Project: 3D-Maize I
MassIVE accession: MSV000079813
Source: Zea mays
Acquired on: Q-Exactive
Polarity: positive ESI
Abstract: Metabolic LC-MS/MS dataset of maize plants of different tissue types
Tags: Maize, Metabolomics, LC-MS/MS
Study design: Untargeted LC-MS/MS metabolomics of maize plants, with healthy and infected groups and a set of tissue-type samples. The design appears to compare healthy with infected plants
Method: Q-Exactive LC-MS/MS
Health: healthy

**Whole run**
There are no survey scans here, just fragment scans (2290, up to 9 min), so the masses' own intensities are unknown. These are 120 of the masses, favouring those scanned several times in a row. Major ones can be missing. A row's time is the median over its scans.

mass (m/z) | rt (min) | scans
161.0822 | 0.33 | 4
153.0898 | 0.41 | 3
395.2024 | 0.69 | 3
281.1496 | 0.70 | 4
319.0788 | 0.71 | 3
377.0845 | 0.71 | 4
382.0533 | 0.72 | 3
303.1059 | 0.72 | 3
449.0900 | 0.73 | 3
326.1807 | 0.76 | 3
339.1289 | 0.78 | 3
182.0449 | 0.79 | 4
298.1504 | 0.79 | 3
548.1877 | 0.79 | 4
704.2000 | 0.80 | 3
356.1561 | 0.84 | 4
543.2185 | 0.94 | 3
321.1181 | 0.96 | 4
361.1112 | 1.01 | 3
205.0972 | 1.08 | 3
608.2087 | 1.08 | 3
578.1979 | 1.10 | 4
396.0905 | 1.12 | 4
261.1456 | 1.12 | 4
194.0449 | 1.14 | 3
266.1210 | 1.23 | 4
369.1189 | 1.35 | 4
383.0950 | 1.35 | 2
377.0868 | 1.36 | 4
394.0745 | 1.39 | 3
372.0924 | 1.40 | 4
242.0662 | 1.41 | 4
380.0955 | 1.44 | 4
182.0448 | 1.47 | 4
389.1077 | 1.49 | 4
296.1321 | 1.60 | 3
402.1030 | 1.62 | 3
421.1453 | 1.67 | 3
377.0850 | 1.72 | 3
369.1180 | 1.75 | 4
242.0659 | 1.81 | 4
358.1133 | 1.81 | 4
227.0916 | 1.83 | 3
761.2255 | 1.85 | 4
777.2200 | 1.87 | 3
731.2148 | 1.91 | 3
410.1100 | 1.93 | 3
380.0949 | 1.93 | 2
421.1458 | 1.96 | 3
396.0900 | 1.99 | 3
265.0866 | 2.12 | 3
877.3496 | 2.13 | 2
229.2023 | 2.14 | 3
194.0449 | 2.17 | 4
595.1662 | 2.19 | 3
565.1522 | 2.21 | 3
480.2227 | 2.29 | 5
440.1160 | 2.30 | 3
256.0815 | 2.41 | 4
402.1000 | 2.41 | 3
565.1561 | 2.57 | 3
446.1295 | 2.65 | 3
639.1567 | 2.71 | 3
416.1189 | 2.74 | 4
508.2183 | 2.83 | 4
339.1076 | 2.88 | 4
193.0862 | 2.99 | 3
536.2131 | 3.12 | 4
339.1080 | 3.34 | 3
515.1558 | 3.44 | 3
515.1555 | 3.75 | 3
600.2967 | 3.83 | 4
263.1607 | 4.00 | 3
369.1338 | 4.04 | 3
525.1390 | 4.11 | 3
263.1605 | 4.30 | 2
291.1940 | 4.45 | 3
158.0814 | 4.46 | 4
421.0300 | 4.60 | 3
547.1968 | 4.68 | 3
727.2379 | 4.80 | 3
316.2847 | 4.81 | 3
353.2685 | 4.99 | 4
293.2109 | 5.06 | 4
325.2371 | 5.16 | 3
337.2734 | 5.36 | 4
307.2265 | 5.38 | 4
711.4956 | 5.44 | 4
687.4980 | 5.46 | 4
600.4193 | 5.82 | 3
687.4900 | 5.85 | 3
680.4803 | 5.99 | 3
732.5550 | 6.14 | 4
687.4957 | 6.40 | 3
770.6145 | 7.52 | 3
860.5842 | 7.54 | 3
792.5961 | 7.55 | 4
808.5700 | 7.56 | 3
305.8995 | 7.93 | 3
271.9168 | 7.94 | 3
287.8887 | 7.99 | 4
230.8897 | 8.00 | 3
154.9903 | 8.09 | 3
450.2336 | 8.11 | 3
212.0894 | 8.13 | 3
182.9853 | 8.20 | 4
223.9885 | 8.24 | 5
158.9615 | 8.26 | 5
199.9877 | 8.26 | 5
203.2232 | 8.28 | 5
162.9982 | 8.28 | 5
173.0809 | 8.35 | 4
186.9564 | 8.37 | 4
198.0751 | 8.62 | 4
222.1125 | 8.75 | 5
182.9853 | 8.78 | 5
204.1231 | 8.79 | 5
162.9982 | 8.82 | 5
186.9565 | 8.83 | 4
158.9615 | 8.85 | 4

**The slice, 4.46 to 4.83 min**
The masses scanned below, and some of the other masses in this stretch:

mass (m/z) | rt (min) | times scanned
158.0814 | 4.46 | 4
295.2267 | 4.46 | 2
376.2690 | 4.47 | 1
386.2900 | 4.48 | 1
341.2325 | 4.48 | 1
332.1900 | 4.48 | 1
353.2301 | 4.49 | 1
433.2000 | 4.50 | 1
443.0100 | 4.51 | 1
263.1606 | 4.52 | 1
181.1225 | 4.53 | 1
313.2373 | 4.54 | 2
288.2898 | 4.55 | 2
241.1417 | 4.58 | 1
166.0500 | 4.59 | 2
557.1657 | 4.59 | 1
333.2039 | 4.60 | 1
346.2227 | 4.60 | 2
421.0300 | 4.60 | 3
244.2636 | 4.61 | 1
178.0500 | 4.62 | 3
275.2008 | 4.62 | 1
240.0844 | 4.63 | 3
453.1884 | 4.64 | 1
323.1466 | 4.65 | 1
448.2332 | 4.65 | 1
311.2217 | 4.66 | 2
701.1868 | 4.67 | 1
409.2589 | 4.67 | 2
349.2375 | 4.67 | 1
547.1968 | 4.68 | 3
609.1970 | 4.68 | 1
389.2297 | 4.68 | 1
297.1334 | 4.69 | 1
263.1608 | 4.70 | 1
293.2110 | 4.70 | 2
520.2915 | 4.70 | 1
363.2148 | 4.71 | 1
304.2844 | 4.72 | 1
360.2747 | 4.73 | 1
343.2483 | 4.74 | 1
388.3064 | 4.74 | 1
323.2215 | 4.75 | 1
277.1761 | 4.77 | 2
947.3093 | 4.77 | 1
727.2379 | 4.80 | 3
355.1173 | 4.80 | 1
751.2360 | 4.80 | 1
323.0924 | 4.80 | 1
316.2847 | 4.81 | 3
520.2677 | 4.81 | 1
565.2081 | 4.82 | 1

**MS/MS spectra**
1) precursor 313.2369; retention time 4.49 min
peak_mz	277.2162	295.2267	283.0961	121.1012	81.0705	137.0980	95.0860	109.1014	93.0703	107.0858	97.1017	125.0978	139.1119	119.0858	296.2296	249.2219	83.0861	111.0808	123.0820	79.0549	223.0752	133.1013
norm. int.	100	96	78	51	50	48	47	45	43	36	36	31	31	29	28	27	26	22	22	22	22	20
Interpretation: Composition C18H33O4+; not identified further.
Peak assignments: 79.0549 C6H7+ | 81.0705 C6H9+ | 83.0861 C6H11+ | 93.0703 C7H9+ | 95.0860 C7H11+ | 97.1017 C7H13+ | 107.0858 C8H11+ | 109.1014 C8H13+ | 111.0808 C7H11O+ | 119.0858 C9H11+ | 121.1012 C9H13+ | 133.1013 C10H13+ | 139.1119 C9H15O+ | 249.2219 C17H29O+ (loss of CH2O2 + H2O) | 277.2162 C18H29O2+ (loss of 2 H2O) | 295.2267 C18H31O3+ (loss of H2O)

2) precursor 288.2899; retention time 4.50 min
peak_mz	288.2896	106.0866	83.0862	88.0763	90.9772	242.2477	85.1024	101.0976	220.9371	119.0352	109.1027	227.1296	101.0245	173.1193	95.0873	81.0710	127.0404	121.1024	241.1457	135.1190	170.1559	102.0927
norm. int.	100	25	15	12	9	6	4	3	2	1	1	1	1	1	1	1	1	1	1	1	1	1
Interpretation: Composition C17H38NO2+; not identified further.
Peak assignments: 81.0710 C6H9+ | 83.0862 C6H11+ | 242.2477 C15H32NO+ (loss of C2H6O) | 288.2896 precursor

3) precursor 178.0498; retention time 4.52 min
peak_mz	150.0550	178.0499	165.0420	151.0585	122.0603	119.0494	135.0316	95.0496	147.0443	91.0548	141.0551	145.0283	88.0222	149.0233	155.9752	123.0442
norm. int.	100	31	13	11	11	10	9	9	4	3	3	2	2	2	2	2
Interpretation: Composition C9H8NO3+; not identified further.
Peak assignments: 95.0496 C6H7O+ (loss of C3HNO2) | 119.0494 C8H7O+ (loss of CHNO2) | 122.0603 C7H8NO+ (loss of C2O2) | 150.0550 C8H8NO2+ (loss of CO) | 165.0420 C8H7NO3+• | 178.0499 precursor

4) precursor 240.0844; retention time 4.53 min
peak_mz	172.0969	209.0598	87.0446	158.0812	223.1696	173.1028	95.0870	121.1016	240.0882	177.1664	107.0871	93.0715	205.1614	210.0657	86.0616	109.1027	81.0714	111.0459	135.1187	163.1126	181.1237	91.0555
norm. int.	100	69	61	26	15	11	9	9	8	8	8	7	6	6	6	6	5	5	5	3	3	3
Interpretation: Ion C9H15NNaO5+, likely [M+Na]+ of C9H15NO5; structure open. Likely class: Carboxylic acids and derivatives. Another ion of the same compound would help confirm this.
Peak assignments: 87.0446 C4H7O2+ | 158.0812 C7H12NO3+ (loss of C2H3NaO2) | 172.0969 C8H14NO3+ (loss of CHNaO2)

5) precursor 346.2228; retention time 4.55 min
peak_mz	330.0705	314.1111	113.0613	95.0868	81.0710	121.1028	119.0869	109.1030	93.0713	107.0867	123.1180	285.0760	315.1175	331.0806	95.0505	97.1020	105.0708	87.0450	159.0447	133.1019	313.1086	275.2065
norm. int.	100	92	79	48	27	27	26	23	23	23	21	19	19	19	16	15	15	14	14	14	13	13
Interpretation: Ion formula probably C17H32NO6+. This scan alone may not settle the call.

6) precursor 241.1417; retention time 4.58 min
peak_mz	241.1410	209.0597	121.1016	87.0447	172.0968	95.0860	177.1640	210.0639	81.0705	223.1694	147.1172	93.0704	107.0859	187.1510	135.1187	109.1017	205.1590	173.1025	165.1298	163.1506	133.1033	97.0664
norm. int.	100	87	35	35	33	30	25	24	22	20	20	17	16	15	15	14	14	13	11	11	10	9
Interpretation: Small ions: 87.0447 C4H7O2+. No formula scored well. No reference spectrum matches.

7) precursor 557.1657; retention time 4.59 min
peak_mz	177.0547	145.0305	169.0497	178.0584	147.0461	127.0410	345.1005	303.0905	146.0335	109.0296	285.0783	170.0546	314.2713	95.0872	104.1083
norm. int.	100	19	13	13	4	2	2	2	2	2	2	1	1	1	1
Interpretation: C22H22FN10O7+ fits the precursor's mass; [M+H]+ of C22H21FN10O7. Structure not assigned.
Peak assignments: 145.0305 C6H6FO3+ | 147.0461 C6H8FO3+ | 169.0497 C8H9O4+ | 177.0547 C10H9O3+

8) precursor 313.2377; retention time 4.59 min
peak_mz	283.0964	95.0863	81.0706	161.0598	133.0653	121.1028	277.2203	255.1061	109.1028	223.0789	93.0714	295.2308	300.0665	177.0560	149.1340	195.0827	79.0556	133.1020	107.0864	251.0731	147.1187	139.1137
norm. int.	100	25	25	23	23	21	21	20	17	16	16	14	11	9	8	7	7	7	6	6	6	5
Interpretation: Ion C18H33O4+, likely [M+H]+ of C18H32O4; structure open. Much of the strong signal is not assigned to this ion.

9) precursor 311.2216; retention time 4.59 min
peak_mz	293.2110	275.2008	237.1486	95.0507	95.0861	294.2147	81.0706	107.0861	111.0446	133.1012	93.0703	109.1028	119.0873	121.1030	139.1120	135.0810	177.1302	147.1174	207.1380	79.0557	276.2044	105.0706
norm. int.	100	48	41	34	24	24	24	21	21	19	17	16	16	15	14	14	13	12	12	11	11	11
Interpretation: Composition C18H31O4+; not identified further.
Peak assignments: 81.0706 C6H9+ | 93.0703 C7H9+ | 95.0861 C7H11+ | 105.0706 C8H9+ | 107.0861 C8H11+ | 111.0446 C6H7O2+ | 133.1012 C10H13+ | 135.0810 C9H11O+ | 139.1120 C9H15O+ | 147.1174 C11H15+ | 207.1380 C13H19O2+ | 237.1486 C14H21O3+ (loss of C4H10O) | 275.2008 C18H27O2+ (loss of 2 H2O) | 293.2110 C18H29O3+ (loss of H2O)

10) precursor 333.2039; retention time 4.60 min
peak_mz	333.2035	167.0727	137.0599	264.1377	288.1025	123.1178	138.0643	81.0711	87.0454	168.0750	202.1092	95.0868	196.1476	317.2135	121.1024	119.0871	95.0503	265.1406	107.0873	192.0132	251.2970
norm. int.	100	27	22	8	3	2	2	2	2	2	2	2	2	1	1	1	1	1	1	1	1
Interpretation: Ion formula probably C18H30NaO4+. This scan alone may not settle the call.

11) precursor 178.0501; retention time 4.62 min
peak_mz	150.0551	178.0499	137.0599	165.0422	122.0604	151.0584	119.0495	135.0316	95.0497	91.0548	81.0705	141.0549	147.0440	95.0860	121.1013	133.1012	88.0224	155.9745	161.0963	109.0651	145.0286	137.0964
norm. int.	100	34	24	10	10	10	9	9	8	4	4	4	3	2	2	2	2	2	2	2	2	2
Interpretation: Ion C9H8NO3+, likely [M+H]+ of C9H7NO3; structure open.
Peak assignments: 91.0548 C7H7+ (loss of C2HNO3) | 95.0497 C6H7O+ (loss of C3HNO2) | 119.0495 C8H7O+ (loss of CHNO2) | 122.0604 C7H8NO+ (loss of C2O2) | 150.0551 C8H8NO2+ (loss of CO) | 165.0422 C8H7NO3+• | 178.0499 precursor

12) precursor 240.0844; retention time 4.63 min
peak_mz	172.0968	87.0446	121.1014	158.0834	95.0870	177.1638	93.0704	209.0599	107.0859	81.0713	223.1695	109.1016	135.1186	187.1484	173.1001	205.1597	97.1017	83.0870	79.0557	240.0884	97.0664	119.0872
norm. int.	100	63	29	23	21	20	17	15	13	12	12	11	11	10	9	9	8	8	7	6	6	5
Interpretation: Ion C9H15NNaO5+, likely [M+Na]+ of C9H15NO5; structure open. Likely class: Carboxylic acids and derivatives. Another ion of the same compound would help confirm this.
Peak assignments: 87.0446 C4H7O2+ | 93.0704 C7H9+ | 97.1017 C7H13+ | 107.0859 C8H11+ | 109.1016 C8H13+ | 172.0968 C8H14NO3+ (loss of CHNaO2)

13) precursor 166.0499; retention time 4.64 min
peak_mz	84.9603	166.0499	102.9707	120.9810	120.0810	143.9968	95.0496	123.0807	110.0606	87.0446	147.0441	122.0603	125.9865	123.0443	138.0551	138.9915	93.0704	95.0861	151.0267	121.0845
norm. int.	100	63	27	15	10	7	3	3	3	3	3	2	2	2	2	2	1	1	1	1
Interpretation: Reads as calcium adduct ion (CaC2H12N3O3+).

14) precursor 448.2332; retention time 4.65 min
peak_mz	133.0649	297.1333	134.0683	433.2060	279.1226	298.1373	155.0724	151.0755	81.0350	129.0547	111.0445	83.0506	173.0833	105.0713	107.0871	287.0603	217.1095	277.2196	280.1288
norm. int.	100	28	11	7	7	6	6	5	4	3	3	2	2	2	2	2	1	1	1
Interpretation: Ion C24H34NO7+, likely [M+NH4]+ of C24H30O7; structure open.
Peak assignments: 133.0649 C9H9O+ | 151.0755 C9H11O2+ | 279.1226 C15H19O5+ | 297.1333 C15H21O6+

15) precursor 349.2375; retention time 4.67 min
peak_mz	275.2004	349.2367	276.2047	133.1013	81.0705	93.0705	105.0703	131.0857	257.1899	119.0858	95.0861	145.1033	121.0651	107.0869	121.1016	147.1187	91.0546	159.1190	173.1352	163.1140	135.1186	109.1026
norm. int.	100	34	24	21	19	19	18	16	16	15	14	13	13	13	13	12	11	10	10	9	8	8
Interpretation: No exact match. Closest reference: FA 18:2;O3 ([M+H-2H2O]+ 293.2111), shifted by +56.0262 (+C3H4O). Ion formula C21H33O4+. The scaffold is a hypothesis.
Peak assignments: 81.0705 C6H9+ | 91.0546 C7H7+ | 93.0705 C7H9+ | 95.0861 C7H11+ | 105.0703 C8H9+ | 119.0858 C9H11+ | 121.0651 C8H9O+ | 121.1016 C9H13+ | 131.0857 C10H11+ | 133.1013 C10H13+ | 257.1899 C18H25O+ (loss of C3H8O3) | 275.2004 C18H27O2+ (loss of C3H6O2) | 349.2367 precursor

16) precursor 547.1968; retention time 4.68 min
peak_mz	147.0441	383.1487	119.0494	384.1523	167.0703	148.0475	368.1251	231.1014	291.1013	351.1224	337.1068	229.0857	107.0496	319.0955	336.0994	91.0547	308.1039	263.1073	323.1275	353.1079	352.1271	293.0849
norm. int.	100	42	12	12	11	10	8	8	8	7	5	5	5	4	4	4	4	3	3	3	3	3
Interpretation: Ion C31H31O9+, likely [M+H]+ of C31H30O9; structure open.
Peak assignments: 107.0496 C7H7O+ | 119.0494 C8H7O+ | 147.0441 C9H7O2+ | 167.0703 C9H11O3+ | 229.0857 C14H13O3+ | 231.1014 C14H15O3+ | 291.1013 C19H15O3+ | 337.1068 C20H17O5+ | 351.1224 C21H19O5+ | 383.1487 C22H23O6+

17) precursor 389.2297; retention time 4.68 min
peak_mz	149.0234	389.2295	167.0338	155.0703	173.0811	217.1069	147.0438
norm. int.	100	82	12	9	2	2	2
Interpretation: Ion formula probably C21H34NaO5+. Another ion of the same compound would help confirm this.
Peak assignments: 149.0234 C8H5O3+ | 155.0703 C8H11O3+ | 167.0338 C8H7O4+ | 389.2295 precursor

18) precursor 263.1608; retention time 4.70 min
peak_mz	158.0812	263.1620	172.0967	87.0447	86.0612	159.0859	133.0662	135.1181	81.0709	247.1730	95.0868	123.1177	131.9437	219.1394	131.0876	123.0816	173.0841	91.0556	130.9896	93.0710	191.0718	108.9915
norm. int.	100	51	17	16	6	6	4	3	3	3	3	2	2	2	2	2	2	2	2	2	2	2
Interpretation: Ion formula probably C11H23N2O5+. This scan alone may not settle the call.
Peak assignments: 86.0612 C4H8NO+ | 87.0447 C4H7O2+ | 158.0812 C7H12NO3+ | 172.0967 C8H14NO3+ (loss of C3H9NO2) | 263.1620 precursor

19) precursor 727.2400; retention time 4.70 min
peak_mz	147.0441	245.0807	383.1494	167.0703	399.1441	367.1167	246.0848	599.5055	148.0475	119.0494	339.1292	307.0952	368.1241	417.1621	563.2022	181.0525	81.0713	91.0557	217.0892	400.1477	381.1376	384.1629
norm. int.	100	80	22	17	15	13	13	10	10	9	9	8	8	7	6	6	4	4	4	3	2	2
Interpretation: Ion C40H39O13+, likely [M+H]+ of C40H38O13; structure open.
Peak assignments: 119.0494 C8H7O+ | 147.0441 C9H7O2+ | 167.0703 C9H11O3+ | 245.0807 C14H13O4+ | 339.1292 C13H23O10+ | 383.1494 C22H23O6+ | 399.1441 C22H23O7+
Candidates for C40H38O13 [M+H]+, with the chance of each: COc1cc(C2OC(c3cc(OC)c(O)c(OC)c3)C(COC(=O)C=Cc3ccc(O)cc3)C2COC(=O)C=Cc2ccc(O)cc2)cc(C=O)c1O: 0.10 | not listed: 0.90

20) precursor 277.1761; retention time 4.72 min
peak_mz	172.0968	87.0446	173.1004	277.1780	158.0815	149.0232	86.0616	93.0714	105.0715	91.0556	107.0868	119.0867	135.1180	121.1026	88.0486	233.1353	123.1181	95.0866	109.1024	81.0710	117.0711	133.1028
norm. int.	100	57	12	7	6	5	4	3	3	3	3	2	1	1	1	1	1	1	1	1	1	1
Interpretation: Ion formula probably C12H25N2O5+.
Peak assignments: 87.0446 C4H7O2+ | 149.0232 C8H5O3+ | 158.0815 C7H12NO3+ | 172.0968 C8H14NO3+ | 277.1780 precursor

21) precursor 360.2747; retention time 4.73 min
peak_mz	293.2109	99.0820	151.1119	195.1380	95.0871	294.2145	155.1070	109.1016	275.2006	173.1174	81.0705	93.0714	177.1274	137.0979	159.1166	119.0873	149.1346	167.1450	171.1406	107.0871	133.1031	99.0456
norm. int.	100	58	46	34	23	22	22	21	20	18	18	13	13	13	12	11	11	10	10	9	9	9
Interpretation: Ion C19H38NO5+, likely [M+NH4]+ of C19H34O5; structure open.
Peak assignments: 81.0705 C6H9+ | 109.1016 C8H13+ | 151.1119 C10H15O+ | 155.1070 C9H15O2+ | 159.1166 C12H15+ | 173.1174 C9H17O3+ | 177.1274 C12H17O+ | 195.1380 C12H19O2+ | 275.2006 C18H27O2+ | 293.2109 C18H29O3+

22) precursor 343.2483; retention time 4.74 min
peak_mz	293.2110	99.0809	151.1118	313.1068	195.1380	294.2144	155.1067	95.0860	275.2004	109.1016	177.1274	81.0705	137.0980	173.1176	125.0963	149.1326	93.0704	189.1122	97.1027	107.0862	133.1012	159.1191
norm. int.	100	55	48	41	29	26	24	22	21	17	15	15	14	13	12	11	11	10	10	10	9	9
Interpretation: Comes out with scan 21, and together they fit one molecule, C19H34O5, as [M+NH4]+ there and [M+H]+ here. Tentatively the lipid FA 18:2;O3 methyl ester (C19H34O5, [M+H]+).
Peak assignments: 81.0705 C6H9+ | 93.0704 C7H9+ | 95.0860 C7H11+ | 99.0809 C6H11O+ | 107.0862 C8H11+ | 109.1016 C8H13+ | 125.0963 C8H13O+ | 133.1012 C10H13+ | 149.1326 C11H17+ | 151.1118 C10H15O+ | 155.1067 C9H15O2+ | 173.1176 C9H17O3+ | 177.1274 C12H17O+ | 189.1122 C9H17O4+ | 195.1380 C12H19O2+ | 275.2004 C18H27O2+ | 293.2110 C18H29O3+

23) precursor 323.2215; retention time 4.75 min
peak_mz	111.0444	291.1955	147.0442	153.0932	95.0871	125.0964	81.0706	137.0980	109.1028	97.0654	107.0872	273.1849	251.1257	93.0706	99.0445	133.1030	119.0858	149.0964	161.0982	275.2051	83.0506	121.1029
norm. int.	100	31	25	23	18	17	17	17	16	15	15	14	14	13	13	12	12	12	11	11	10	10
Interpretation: Ion C19H31O4+, likely [M+H]+ of C19H30O4; structure open.
Peak assignments: 81.0706 C6H9+ | 93.0706 C7H9+ | 97.0654 C6H9O+ | 99.0445 C5H7O2+ | 111.0444 C6H7O2+ | 119.0858 C9H11+ | 125.0964 C8H13O+ | 147.0442 C9H7O2+ | 149.0964 C10H13O+ | 273.1849 C18H25O2+ | 291.1955 C18H27O3+ (loss of CH4O)

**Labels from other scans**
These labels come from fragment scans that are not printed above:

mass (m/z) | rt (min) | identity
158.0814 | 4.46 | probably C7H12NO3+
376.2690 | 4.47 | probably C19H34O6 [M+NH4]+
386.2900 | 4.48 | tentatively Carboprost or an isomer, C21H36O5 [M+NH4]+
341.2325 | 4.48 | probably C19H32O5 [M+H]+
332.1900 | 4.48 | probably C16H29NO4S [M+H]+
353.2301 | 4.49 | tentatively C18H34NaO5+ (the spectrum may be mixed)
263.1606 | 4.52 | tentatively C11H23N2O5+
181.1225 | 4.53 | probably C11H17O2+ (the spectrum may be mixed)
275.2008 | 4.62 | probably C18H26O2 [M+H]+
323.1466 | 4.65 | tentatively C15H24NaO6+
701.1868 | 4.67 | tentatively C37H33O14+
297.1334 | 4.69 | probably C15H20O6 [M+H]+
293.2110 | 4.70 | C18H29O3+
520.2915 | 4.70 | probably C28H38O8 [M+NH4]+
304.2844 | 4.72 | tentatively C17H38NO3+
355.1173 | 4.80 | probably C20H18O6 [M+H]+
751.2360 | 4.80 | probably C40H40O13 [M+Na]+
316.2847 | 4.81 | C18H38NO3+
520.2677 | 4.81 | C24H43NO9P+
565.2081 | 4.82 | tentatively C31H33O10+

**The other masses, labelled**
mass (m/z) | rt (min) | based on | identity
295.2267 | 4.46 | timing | probably [M+H-H2O]+ of the molecule that gives 313.2373 (C18H32O4)
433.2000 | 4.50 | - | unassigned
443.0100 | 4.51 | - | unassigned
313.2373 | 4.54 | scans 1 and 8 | probably C18H32O4 [M+H]+ (the spectrum may be mixed)
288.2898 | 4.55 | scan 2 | C17H38NO2+
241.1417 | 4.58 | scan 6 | unassigned
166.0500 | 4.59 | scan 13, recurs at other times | probably a calcium adduct ion (perhaps background, or a peak's tail)
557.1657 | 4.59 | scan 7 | probably C22H21FN10O7 [M+H]+
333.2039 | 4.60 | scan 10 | tentatively C18H30NaO4+
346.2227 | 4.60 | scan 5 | tentatively C17H32NO6+
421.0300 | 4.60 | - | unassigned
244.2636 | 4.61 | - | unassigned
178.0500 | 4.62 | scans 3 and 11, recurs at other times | probably C9H7NO3 [M+H]+ (perhaps background, or a peak's tail)
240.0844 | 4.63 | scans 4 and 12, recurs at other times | probably C9H15NO5 [M+Na]+ (perhaps background, or a peak's tail)
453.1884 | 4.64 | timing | probably [M+Na]+ of the molecule that gives 448.2332 (C24H30O7)
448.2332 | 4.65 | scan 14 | probably C24H30O7 [M+NH4]+
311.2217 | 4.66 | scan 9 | C18H31O4+
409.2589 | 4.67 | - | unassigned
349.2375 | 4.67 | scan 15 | C21H33O4+
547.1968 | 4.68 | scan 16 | probably C31H30O9 [M+H]+
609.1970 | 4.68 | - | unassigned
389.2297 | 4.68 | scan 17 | tentatively C21H34NaO5+
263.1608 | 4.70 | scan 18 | tentatively C11H23N2O5+
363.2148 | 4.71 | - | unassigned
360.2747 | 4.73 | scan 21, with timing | probably [M+NH4]+ of the molecule that gives 343.2483 (tentatively FA 18:2;O3 methyl ester)
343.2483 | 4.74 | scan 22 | tentatively FA 18:2;O3 methyl ester, C19H34O5 [M+H]+
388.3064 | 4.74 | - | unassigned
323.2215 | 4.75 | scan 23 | probably C19H30O4 [M+H]+
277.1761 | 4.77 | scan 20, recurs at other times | tentatively C12H25N2O5+ (perhaps background, or a peak's tail)
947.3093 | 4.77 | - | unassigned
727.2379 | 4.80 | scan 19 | probably C40H38O13 [M+H]+
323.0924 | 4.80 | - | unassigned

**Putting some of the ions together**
- At 4.54 min, 2 masses probably come from one molecule, C18H32O4: 313.2373 [M+H]+ and 295.2267 [M+H-H2O]+.
- At 4.65 min, 2 masses probably come from one molecule, C24H30O7: 448.2332 [M+NH4]+ and 453.1884 [M+Na]+.
- At 4.74 min, 2 masses probably come from one molecule, tentatively FA 18:2;O3 methyl ester (C19H34O5): 343.2483 [M+H]+ and 360.2747 [M+NH4]+.